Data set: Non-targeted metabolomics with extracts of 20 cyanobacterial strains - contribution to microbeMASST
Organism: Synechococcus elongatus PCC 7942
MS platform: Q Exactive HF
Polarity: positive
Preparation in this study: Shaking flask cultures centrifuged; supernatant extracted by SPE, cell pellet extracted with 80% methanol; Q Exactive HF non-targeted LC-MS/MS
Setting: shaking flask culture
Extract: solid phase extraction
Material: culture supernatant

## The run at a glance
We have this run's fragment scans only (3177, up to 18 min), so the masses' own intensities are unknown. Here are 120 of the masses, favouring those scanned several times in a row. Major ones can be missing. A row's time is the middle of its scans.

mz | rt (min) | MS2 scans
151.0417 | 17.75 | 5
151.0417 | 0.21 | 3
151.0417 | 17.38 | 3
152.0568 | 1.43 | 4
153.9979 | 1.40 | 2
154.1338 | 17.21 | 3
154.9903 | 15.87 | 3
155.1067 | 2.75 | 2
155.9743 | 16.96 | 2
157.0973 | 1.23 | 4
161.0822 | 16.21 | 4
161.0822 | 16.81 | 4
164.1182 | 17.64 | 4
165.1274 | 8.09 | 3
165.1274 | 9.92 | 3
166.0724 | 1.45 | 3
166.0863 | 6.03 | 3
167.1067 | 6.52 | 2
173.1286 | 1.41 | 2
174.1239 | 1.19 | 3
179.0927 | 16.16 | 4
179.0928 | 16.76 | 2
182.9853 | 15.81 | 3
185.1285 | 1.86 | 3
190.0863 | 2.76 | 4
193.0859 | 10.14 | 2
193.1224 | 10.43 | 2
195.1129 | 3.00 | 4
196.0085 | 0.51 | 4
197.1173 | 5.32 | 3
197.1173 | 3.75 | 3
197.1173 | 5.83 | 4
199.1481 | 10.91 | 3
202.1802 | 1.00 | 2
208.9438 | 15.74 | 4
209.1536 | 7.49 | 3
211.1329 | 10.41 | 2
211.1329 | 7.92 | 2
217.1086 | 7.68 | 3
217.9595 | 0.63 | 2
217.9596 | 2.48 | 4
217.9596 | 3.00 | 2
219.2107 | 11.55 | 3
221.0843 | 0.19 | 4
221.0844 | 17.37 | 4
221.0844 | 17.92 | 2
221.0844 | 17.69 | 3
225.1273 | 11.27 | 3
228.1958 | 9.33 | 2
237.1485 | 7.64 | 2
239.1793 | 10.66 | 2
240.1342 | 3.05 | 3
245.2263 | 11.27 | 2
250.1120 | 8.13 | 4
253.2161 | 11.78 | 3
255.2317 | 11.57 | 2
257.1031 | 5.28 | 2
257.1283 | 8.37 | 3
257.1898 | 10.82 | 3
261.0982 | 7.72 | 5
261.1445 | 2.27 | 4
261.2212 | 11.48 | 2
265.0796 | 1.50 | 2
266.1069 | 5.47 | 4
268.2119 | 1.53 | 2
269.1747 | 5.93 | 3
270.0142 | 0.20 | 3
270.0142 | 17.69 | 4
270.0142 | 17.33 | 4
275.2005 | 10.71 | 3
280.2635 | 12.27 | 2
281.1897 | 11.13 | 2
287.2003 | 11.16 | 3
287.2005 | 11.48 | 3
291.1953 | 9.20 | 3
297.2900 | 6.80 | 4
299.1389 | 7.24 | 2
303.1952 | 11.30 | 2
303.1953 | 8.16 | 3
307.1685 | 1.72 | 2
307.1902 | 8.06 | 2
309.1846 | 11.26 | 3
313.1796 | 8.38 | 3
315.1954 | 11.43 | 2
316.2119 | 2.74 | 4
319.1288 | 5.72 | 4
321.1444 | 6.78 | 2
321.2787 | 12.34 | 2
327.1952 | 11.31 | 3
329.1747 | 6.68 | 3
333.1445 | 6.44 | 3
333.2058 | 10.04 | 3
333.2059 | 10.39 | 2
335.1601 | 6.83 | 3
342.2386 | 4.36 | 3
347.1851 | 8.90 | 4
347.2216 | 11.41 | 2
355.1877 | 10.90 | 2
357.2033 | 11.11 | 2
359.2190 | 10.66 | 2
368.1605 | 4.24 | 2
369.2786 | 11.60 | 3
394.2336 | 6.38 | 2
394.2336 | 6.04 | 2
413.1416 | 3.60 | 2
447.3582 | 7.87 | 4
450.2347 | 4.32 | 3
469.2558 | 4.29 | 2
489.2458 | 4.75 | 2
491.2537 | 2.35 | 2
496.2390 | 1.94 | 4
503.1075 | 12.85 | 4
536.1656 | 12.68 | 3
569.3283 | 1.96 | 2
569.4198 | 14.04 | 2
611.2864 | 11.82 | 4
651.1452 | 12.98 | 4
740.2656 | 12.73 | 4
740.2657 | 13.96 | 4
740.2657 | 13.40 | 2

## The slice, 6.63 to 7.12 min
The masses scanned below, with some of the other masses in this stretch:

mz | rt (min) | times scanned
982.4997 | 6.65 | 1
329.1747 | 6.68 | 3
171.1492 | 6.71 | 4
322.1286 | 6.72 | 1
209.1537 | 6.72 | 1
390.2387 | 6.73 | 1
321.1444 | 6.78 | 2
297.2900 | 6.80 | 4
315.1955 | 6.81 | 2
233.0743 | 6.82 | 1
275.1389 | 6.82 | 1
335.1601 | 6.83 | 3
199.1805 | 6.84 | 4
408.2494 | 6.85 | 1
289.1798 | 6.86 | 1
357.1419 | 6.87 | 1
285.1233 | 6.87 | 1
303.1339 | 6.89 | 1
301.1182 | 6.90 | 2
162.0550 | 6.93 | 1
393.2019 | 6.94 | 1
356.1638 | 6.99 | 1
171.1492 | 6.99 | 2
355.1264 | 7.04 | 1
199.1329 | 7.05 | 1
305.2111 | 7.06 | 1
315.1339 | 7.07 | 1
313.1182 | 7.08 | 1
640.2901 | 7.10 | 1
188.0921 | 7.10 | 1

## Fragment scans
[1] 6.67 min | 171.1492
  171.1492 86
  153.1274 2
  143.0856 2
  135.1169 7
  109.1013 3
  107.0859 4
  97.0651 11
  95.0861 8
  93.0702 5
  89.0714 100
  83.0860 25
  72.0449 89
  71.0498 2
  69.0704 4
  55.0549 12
C9H19N2O+; most likely C9H18N2O as [M+H]+. No structure assigned. (p = 0.91).
Assigned peaks:
55.0549 C4H7+
69.0704 C5H9+
72.0449 C3H6NO+
83.0860 C6H11+
89.0714 C3H9N2O+
93.0702 C7H9+
95.0861 C7H11+
97.0651 C6H9O+
107.0859 C8H11+
171.1492 precursor
Chance of each structure for C9H18N2O [M+H]+:
3-Cyclohexyl-1,1-dimethylurea, CN(C)C(=O)NC1CCCCC1, p=49%
other, p=51%

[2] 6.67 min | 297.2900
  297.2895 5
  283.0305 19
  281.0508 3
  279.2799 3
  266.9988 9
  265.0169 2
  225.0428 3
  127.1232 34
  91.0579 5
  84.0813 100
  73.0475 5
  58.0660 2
C18H37N2O+; most likely C18H36N2O as [M+H]+. No structure assigned. (p = 0.81).
Assigned peaks:
84.0813 C5H10N+
127.1232 C7H15N2+
297.2895 precursor

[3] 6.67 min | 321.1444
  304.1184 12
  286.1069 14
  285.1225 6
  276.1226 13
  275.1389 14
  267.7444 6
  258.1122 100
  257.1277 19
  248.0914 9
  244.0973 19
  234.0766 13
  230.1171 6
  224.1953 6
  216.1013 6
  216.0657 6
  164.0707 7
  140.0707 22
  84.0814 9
The ion is C16H21N2O5+. (p = 1.00).
Assigned peaks:
84.0814 C5H10N+
140.0707 C7H10NO2+
164.0707 C9H10NO2+
216.0657 C12H10NO3+
234.0766 C12H12NO4+
244.0973 C14H14NO3+
248.0914 C13H14NO4+
258.1122 C15H16NO3+
275.1389 C15H19N2O3+
304.1184 C16H18NO5+

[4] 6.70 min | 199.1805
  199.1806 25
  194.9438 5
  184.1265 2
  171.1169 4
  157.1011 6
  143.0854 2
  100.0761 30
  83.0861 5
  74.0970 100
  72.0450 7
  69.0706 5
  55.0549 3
C11H23N2O+; most likely C11H22N2O as [M+H]+. No structure assigned. (p = 0.95). Class: Organic carbonic acids and derivatives.
Assigned peaks:
69.0706 C5H9+
72.0450 C3H6NO+
74.0970 C4H12N+
83.0861 C6H11+
100.0761 C5H10NO+
199.1806 precursor
Chance of each structure for C11H22N2O [M+H]+:
3-cyclohexyl-1,1-diethylurea, CCN(CC)C(=O)NC1CCCCC1, p=20%
other, p=80%

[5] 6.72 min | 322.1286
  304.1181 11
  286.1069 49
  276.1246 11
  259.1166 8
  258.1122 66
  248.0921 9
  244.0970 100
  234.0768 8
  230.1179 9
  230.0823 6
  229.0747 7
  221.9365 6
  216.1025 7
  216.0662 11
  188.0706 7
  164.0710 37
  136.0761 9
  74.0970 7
C16H20NO6+; most likely C16H19NO6 as [M+H]+. No structure assigned. (p = 0.97).
Assigned peaks:
74.0970 C4H12N+
136.0761 C8H10NO+
164.0710 C9H10NO2+
188.0706 C11H10NO2+
216.0662 C12H10NO3+
216.1025 C13H14NO2+
230.0823 C13H12NO3+
230.1179 C14H16NO2+
234.0768 C12H12NO4+
244.0970 C14H14NO3+
248.0921 C13H14NO4+
258.1122 C15H16NO3+
276.1246 C15H18NO4+
304.1181 C16H18NO5+

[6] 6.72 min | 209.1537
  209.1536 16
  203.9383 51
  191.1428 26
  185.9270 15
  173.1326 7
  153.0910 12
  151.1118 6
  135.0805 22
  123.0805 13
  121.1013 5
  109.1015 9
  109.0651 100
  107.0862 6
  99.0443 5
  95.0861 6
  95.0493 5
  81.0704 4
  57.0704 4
C13H21O2+; most likely C13H20O2 as [M+H]+. No structure assigned. (p = 0.82).
Assigned peaks:
57.0704 C4H9+
81.0704 C6H9+
95.0493 C6H7O+
95.0861 C7H11+
99.0443 C5H7O2+
107.0862 C8H11+
109.0651 C7H9O+
109.1015 C8H13+
121.1013 C9H13+
123.0805 C8H11O+
135.0805 C9H11O+
151.1118 C10H15O+
153.0910 C9H13O2+
173.1326 C13H17+
191.1428 C13H19O+
209.1536 precursor

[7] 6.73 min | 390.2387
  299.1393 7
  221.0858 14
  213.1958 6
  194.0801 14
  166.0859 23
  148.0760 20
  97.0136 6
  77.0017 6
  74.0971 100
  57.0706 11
Tentative composition C21H32N3O4+. (p = 0.80).
Assigned peaks:
57.0706 C4H9+
74.0971 C4H12N+
148.0760 C9H10NO+
166.0859 C9H12NO2+
213.1958 C12H25N2O+

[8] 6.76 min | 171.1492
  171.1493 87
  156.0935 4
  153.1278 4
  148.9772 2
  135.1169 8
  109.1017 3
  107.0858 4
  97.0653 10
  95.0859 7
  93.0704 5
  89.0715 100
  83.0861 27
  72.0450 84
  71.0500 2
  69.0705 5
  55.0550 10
C9H19N2O+; most likely C9H18N2O as [M+H]+. No structure assigned. (p = 0.90).
Assigned peaks:
55.0550 C4H7+
69.0705 C5H9+
72.0450 C3H6NO+
83.0861 C6H11+
89.0715 C3H9N2O+
93.0704 C7H9+
95.0859 C7H11+
97.0653 C6H9O+
107.0858 C8H11+
171.1493 precursor
Chance of each structure for C9H18N2O [M+H]+:
3-Cyclohexyl-1,1-dimethylurea, CN(C)C(=O)NC1CCCCC1, p=49%
other, p=51%

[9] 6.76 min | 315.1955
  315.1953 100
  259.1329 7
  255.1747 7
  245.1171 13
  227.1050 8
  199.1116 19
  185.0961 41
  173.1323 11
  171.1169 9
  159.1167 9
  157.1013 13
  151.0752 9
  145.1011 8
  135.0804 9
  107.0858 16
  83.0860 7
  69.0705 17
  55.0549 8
The ion is C20H27O3+. (p = 1.00).
Assigned peaks:
55.0549 C4H7+
69.0705 C5H9+
83.0860 C6H11+
107.0858 C8H11+
135.0804 C9H11O+
145.1011 C11H13+
151.0752 C9H11O2+
157.1013 C12H13+
159.1167 C12H15+
171.1169 C13H15+
173.1323 C13H17+
185.0961 C13H13O+
199.1116 C14H15O+
245.1171 C15H17O3+
255.1747 C18H23O+
259.1329 C16H19O3+
315.1953 precursor

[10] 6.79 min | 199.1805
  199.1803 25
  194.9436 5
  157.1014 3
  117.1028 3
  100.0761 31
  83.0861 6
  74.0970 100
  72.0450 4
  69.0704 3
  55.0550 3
C11H23N2O+; most likely C11H22N2O as [M+H]+. No structure assigned. (p = 0.96). Class: Organic carbonic acids and derivatives.
Assigned peaks:
72.0450 C3H6NO+
74.0970 C4H12N+
83.0861 C6H11+
100.0761 C5H10NO+
199.1803 precursor
Chance of each structure for C11H22N2O [M+H]+:
3-cyclohexyl-1,1-diethylurea, CCN(CC)C(=O)NC1CCCCC1, p=20%
other, p=80%

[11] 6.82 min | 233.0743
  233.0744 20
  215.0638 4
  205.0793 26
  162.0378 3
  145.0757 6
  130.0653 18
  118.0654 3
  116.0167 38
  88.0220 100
C12H13N2OS+; most likely C12H12N2OS as [M+H]+. No structure assigned. (p = 0.97).
Assigned peaks:
88.0220 C3H6NS+
116.0167 C4H6NOS+
130.0653 C9H8N+
145.0757 C9H9N2+
205.0793 C11H13N2S+
233.0744 precursor
Chance of each structure for C12H12N2OS [M+H]+:
O=C1NCCSC1c1c[nH]c2ccccc12 (in silico), p=8%
O=C1SCCNC1c1c[nH]c2ccccc12 (in silico), p=5%
O=CN1CCSC1c1c[nH]c2ccccc12 (in silico), p=4%
other, p=83%

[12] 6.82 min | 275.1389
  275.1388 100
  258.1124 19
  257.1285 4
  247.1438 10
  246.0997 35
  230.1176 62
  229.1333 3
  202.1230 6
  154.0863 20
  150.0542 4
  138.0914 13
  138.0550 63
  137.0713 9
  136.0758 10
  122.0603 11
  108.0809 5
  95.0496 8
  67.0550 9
The ion is C15H19N2O3+. (p = 0.99).
Assigned peaks:
67.0550 C5H7+
95.0496 C6H7O+
108.0809 C7H10N+
122.0603 C7H8NO+
136.0758 C8H10NO+
137.0713 C7H9N2O+
138.0550 C7H8NO2+
138.0914 C8H12NO+
154.0863 C8H12NO2+
202.1230 C13H16NO+
229.1333 C14H17N2O+
230.1176 C14H16NO2+
246.0997 C13H14N2O3+•
247.1438 C14H19N2O2+
257.1285 C15H17N2O2+
258.1124 C15H16NO3+
275.1388 precursor

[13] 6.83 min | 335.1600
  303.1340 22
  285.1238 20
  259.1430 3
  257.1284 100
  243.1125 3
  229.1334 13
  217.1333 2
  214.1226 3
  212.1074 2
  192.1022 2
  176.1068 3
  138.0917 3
C17H23N2O5+; most likely C17H22N2O5 as [M+H]+. No structure assigned. (p = 0.84).
Assigned peaks:
229.1334 C14H17N2O+
257.1284 C15H17N2O2+
285.1238 C16H17N2O3+
303.1340 C16H19N2O4+

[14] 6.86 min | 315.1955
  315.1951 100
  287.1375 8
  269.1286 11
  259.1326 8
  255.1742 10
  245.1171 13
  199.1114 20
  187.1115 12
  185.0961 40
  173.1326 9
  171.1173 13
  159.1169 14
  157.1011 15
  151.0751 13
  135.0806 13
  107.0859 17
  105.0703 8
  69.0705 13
The ion is C20H27O3+. (p = 1.00).
Assigned peaks:
69.0705 C5H9+
105.0703 C8H9+
107.0859 C8H11+
135.0806 C9H11O+
151.0751 C9H11O2+
157.1011 C12H13+
159.1169 C12H15+
171.1173 C13H15+
173.1326 C13H17+
185.0961 C13H13O+
187.1115 C13H15O+
199.1114 C14H15O+
245.1171 C15H17O3+
255.1742 C18H23O+
259.1326 C16H19O3+
315.1951 precursor

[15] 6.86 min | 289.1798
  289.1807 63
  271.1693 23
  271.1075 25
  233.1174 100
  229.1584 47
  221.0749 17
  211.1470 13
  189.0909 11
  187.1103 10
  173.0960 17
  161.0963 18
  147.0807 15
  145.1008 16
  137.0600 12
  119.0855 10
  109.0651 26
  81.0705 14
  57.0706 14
The ion is C18H25O3+. (p = 0.99).
Assigned peaks:
57.0706 C4H9+
81.0705 C6H9+
109.0651 C7H9O+
119.0855 C9H11+
137.0600 C8H9O2+
145.1008 C11H13+
147.0807 C10H11O+
161.0963 C11H13O+
173.0960 C12H13O+
189.0909 C12H13O2+
229.1584 C16H21O+
233.1174 C14H17O3+
271.1693 C18H23O2+
289.1807 precursor

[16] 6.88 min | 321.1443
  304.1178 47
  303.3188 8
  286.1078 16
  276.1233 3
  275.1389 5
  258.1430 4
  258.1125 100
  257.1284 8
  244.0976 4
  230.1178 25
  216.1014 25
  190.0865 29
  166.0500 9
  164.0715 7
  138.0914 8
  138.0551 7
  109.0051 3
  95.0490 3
The ion is C16H21N2O5+. (p = 1.00).
Assigned peaks:
138.0551 C7H8NO2+
138.0914 C8H12NO+
164.0715 C9H10NO2+
166.0500 C8H8NO3+
190.0865 C11H12NO2+
230.1178 C14H16NO2+
257.1284 C15H17N2O2+
258.1125 C15H16NO3+
275.1389 C15H19N2O3+
286.1078 C16H16NO4+
304.1178 C16H18NO5+

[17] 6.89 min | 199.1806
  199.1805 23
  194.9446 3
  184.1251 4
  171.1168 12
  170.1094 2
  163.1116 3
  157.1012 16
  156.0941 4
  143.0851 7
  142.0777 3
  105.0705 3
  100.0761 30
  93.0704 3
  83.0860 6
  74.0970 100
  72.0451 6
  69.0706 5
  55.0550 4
C11H23N2O+; most likely C11H22N2O as [M+H]+. No structure assigned. (p = 0.94). Class: Organic carbonic acids and derivatives.
Assigned peaks:
69.0706 C5H9+
72.0451 C3H6NO+
74.0970 C4H12N+
83.0860 C6H11+
100.0761 C5H10NO+
199.1805 precursor
Chance of each structure for C11H22N2O [M+H]+:
3-cyclohexyl-1,1-diethylurea, CCN(CC)C(=O)NC1CCCCC1, p=27%
other, p=73%

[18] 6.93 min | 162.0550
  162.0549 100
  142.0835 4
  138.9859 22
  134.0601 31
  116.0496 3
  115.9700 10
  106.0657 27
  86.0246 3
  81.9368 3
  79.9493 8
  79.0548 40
The ion is C9H8NO2+. (p = 1.00).
Assigned peaks:
79.0548 C6H7+
86.0246 C3H4NO2+
106.0657 C7H8N+
116.0496 C8H6N+
134.0601 C8H8NO+
162.0549 precursor

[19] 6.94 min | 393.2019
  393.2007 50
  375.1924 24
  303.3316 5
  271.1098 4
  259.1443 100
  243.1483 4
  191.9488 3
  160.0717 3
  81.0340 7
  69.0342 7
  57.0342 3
C20H29N2O6+; most likely C20H28N2O6 as [M+H]+. No structure assigned. (p = 0.97). Class: Diazanaphthalenes.
Assigned peaks:
69.0342 C4H5O+
81.0340 C5H5O+
259.1443 C15H19N2O2+
375.1924 C20H27N2O5+
393.2007 precursor
Chance of each structure for C20H28N2O6 [M+H]+:
Hunanamycin A, Cc1cc2c3c(c1C)C(C)(C)CCn3c(=O)c(=O)n2CC(O)C(O)C(O)CO, p=49%
Cc1cc2nc(OCC(O)C(O)C(O)CO)c(=O)n3c2c(c1C)C(C)(C)CC3, p=17%
other, p=34%

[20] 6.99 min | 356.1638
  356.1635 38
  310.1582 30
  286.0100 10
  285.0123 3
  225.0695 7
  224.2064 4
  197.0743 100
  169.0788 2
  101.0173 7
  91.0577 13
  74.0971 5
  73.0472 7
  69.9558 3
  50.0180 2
C16H26N3O4S+; most likely C16H25N3O4S as [M+H]+. No structure assigned. (p = 0.94). Class: Carboxylic acids and derivatives.
Assigned peaks:
74.0971 C4H12N+
91.0577 C4H11S+
101.0173 C3H5N2S+
197.0743 C9H13N2OS+
225.0695 C10H13N2O2S+
310.1582 C15H24N3O2S+
356.1635 precursor

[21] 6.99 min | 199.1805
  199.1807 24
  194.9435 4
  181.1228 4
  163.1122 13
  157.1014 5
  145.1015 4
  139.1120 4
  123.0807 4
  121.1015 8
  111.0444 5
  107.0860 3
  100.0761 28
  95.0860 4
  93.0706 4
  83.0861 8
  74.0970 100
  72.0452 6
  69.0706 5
C11H23N2O+; most likely C11H22N2O as [M+H]+. No structure assigned. (p = 0.94). Class: Organic carbonic acids and derivatives.
Assigned peaks:
69.0706 C5H9+
72.0452 C3H6NO+
74.0970 C4H12N+
83.0861 C6H11+
93.0706 C7H9+
100.0761 C5H10NO+
121.1015 C9H13+
199.1807 precursor
Chance of each structure for C11H22N2O [M+H]+:
3-cyclohexyl-1,1-diethylurea, CCN(CC)C(=O)NC1CCCCC1, p=27%
other, p=73%

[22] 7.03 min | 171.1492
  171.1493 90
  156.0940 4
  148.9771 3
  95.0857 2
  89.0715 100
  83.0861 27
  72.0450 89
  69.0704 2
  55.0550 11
C9H19N2O+; most likely C9H18N2O as [M+H]+. No structure assigned. (p = 0.90).
Assigned peaks:
55.0550 C4H7+
72.0450 C3H6NO+
83.0861 C6H11+
89.0715 C3H9N2O+
171.1493 precursor
Chance of each structure for C9H18N2O [M+H]+:
3-Cyclohexyl-1,1-dimethylurea, CN(C)C(=O)NC1CCCCC1, p=28%
other, p=72%

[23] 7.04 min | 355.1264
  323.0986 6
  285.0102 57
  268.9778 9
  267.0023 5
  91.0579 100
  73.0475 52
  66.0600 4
The ion is C17H20N2NaO5+. This ion alone may not settle the call. Some main peaks are unassigned, so the spectrum may be mixed.

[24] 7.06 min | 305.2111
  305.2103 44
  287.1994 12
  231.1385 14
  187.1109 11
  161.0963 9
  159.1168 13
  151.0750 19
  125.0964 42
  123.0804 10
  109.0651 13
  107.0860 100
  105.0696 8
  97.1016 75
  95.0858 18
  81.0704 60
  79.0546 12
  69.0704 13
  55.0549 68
The ion is C19H29O3+. (p = 0.99).
Assigned peaks:
55.0549 C4H7+
69.0704 C5H9+
79.0546 C6H7+
81.0704 C6H9+
95.0858 C7H11+
97.1016 C7H13+
105.0696 C8H9+
107.0860 C8H11+
109.0651 C7H9O+
123.0804 C8H11O+
125.0964 C8H13O+
151.0750 C9H11O2+
159.1168 C12H15+
161.0963 C11H13O+
231.1385 C15H19O2+
305.2103 precursor

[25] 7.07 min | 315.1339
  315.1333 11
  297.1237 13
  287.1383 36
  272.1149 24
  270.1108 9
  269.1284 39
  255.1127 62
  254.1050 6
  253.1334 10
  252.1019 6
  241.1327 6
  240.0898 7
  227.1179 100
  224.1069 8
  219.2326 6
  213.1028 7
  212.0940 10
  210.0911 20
C17H19N2O4+; most likely C17H18N2O4 as [M+H]+. No structure assigned. (p = 0.95). Class: Tetrapyrroles and derivatives.
Assigned peaks:
210.0911 C14H12NO+
213.1028 C13H13N2O+
224.1069 C15H14NO+
227.1179 C14H15N2O+
252.1019 C16H14NO2+
253.1334 C16H17N2O+
255.1127 C15H15N2O2+
269.1284 C16H17N2O2+
297.1237 C17H17N2O3+
315.1333 precursor
Chance of each structure for C17H18N2O4 [M+H]+:
C=CC1=C(C)C(=O)NC1=Cc1[nH]c(C=O)c(CCC(=O)O)c1C, p=18%
C=CC1=C(C)C(=Cc2[nH]c(C=O)c(CCC(=O)O)c2C)NC1=O, p=9%
other, p=73%

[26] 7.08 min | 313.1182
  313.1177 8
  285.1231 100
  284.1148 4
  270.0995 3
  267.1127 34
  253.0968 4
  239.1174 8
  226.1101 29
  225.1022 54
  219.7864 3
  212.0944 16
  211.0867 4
The ion is C17H17N2O4+. (p = 0.99).
Assigned peaks:
211.0867 C13H11N2O+
212.0944 C13H12N2O+•
225.1022 C14H13N2O+
226.1101 C14H14N2O+•
267.1127 C16H15N2O2+
285.1231 C16H17N2O3+
313.1177 precursor

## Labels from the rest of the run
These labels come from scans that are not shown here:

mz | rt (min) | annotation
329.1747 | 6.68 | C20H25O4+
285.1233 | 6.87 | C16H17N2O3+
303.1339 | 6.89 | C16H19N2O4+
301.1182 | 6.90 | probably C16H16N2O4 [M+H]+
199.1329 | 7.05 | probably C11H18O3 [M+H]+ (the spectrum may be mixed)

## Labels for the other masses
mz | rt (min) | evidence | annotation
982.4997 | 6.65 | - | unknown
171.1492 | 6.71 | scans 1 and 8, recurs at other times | probably C9H18N2O [M+H]+ (perhaps background, or a peak's tail)
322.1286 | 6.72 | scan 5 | probably C16H19NO6 [M+H]+
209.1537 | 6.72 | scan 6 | probably C13H20O2 [M+H]+
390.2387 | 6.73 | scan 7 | tentatively C21H32N3O4+
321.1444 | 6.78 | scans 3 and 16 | C16H21N2O5+
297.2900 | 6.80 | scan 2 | probably C18H36N2O [M+H]+
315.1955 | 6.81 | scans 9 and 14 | C20H27O3+
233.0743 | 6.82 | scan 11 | probably C12H12N2OS [M+H]+
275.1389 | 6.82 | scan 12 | C15H19N2O3+
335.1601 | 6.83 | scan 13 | probably C17H22N2O5 [M+H]+
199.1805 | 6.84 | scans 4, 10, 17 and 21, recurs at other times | probably C11H22N2O [M+H]+ (perhaps background, or a peak's tail)
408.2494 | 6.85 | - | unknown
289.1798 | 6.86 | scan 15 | C18H25O3+
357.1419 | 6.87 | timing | probably [M+Na]+ of the molecule that gives 335.1601 (C17H22N2O5)
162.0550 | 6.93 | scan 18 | C9H8NO2+
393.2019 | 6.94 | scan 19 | probably C20H28N2O6 [M+H]+
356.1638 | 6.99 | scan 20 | probably C16H25N3O4S [M+H]+
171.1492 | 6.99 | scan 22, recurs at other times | probably C9H18N2O [M+H]+ (perhaps background, or a peak's tail)
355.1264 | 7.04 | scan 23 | probably C17H20N2NaO5+ (the spectrum may be mixed)
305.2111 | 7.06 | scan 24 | C19H29O3+
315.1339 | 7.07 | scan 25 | probably C17H18N2O4 [M+H]+
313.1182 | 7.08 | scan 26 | C17H17N2O4+
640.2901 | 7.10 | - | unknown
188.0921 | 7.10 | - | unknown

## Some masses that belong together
- At 6.83 min, 2 masses probably come from one molecule, C17H22N2O5: 335.1601 [M+H]+ and 357.1419 [M+Na]+.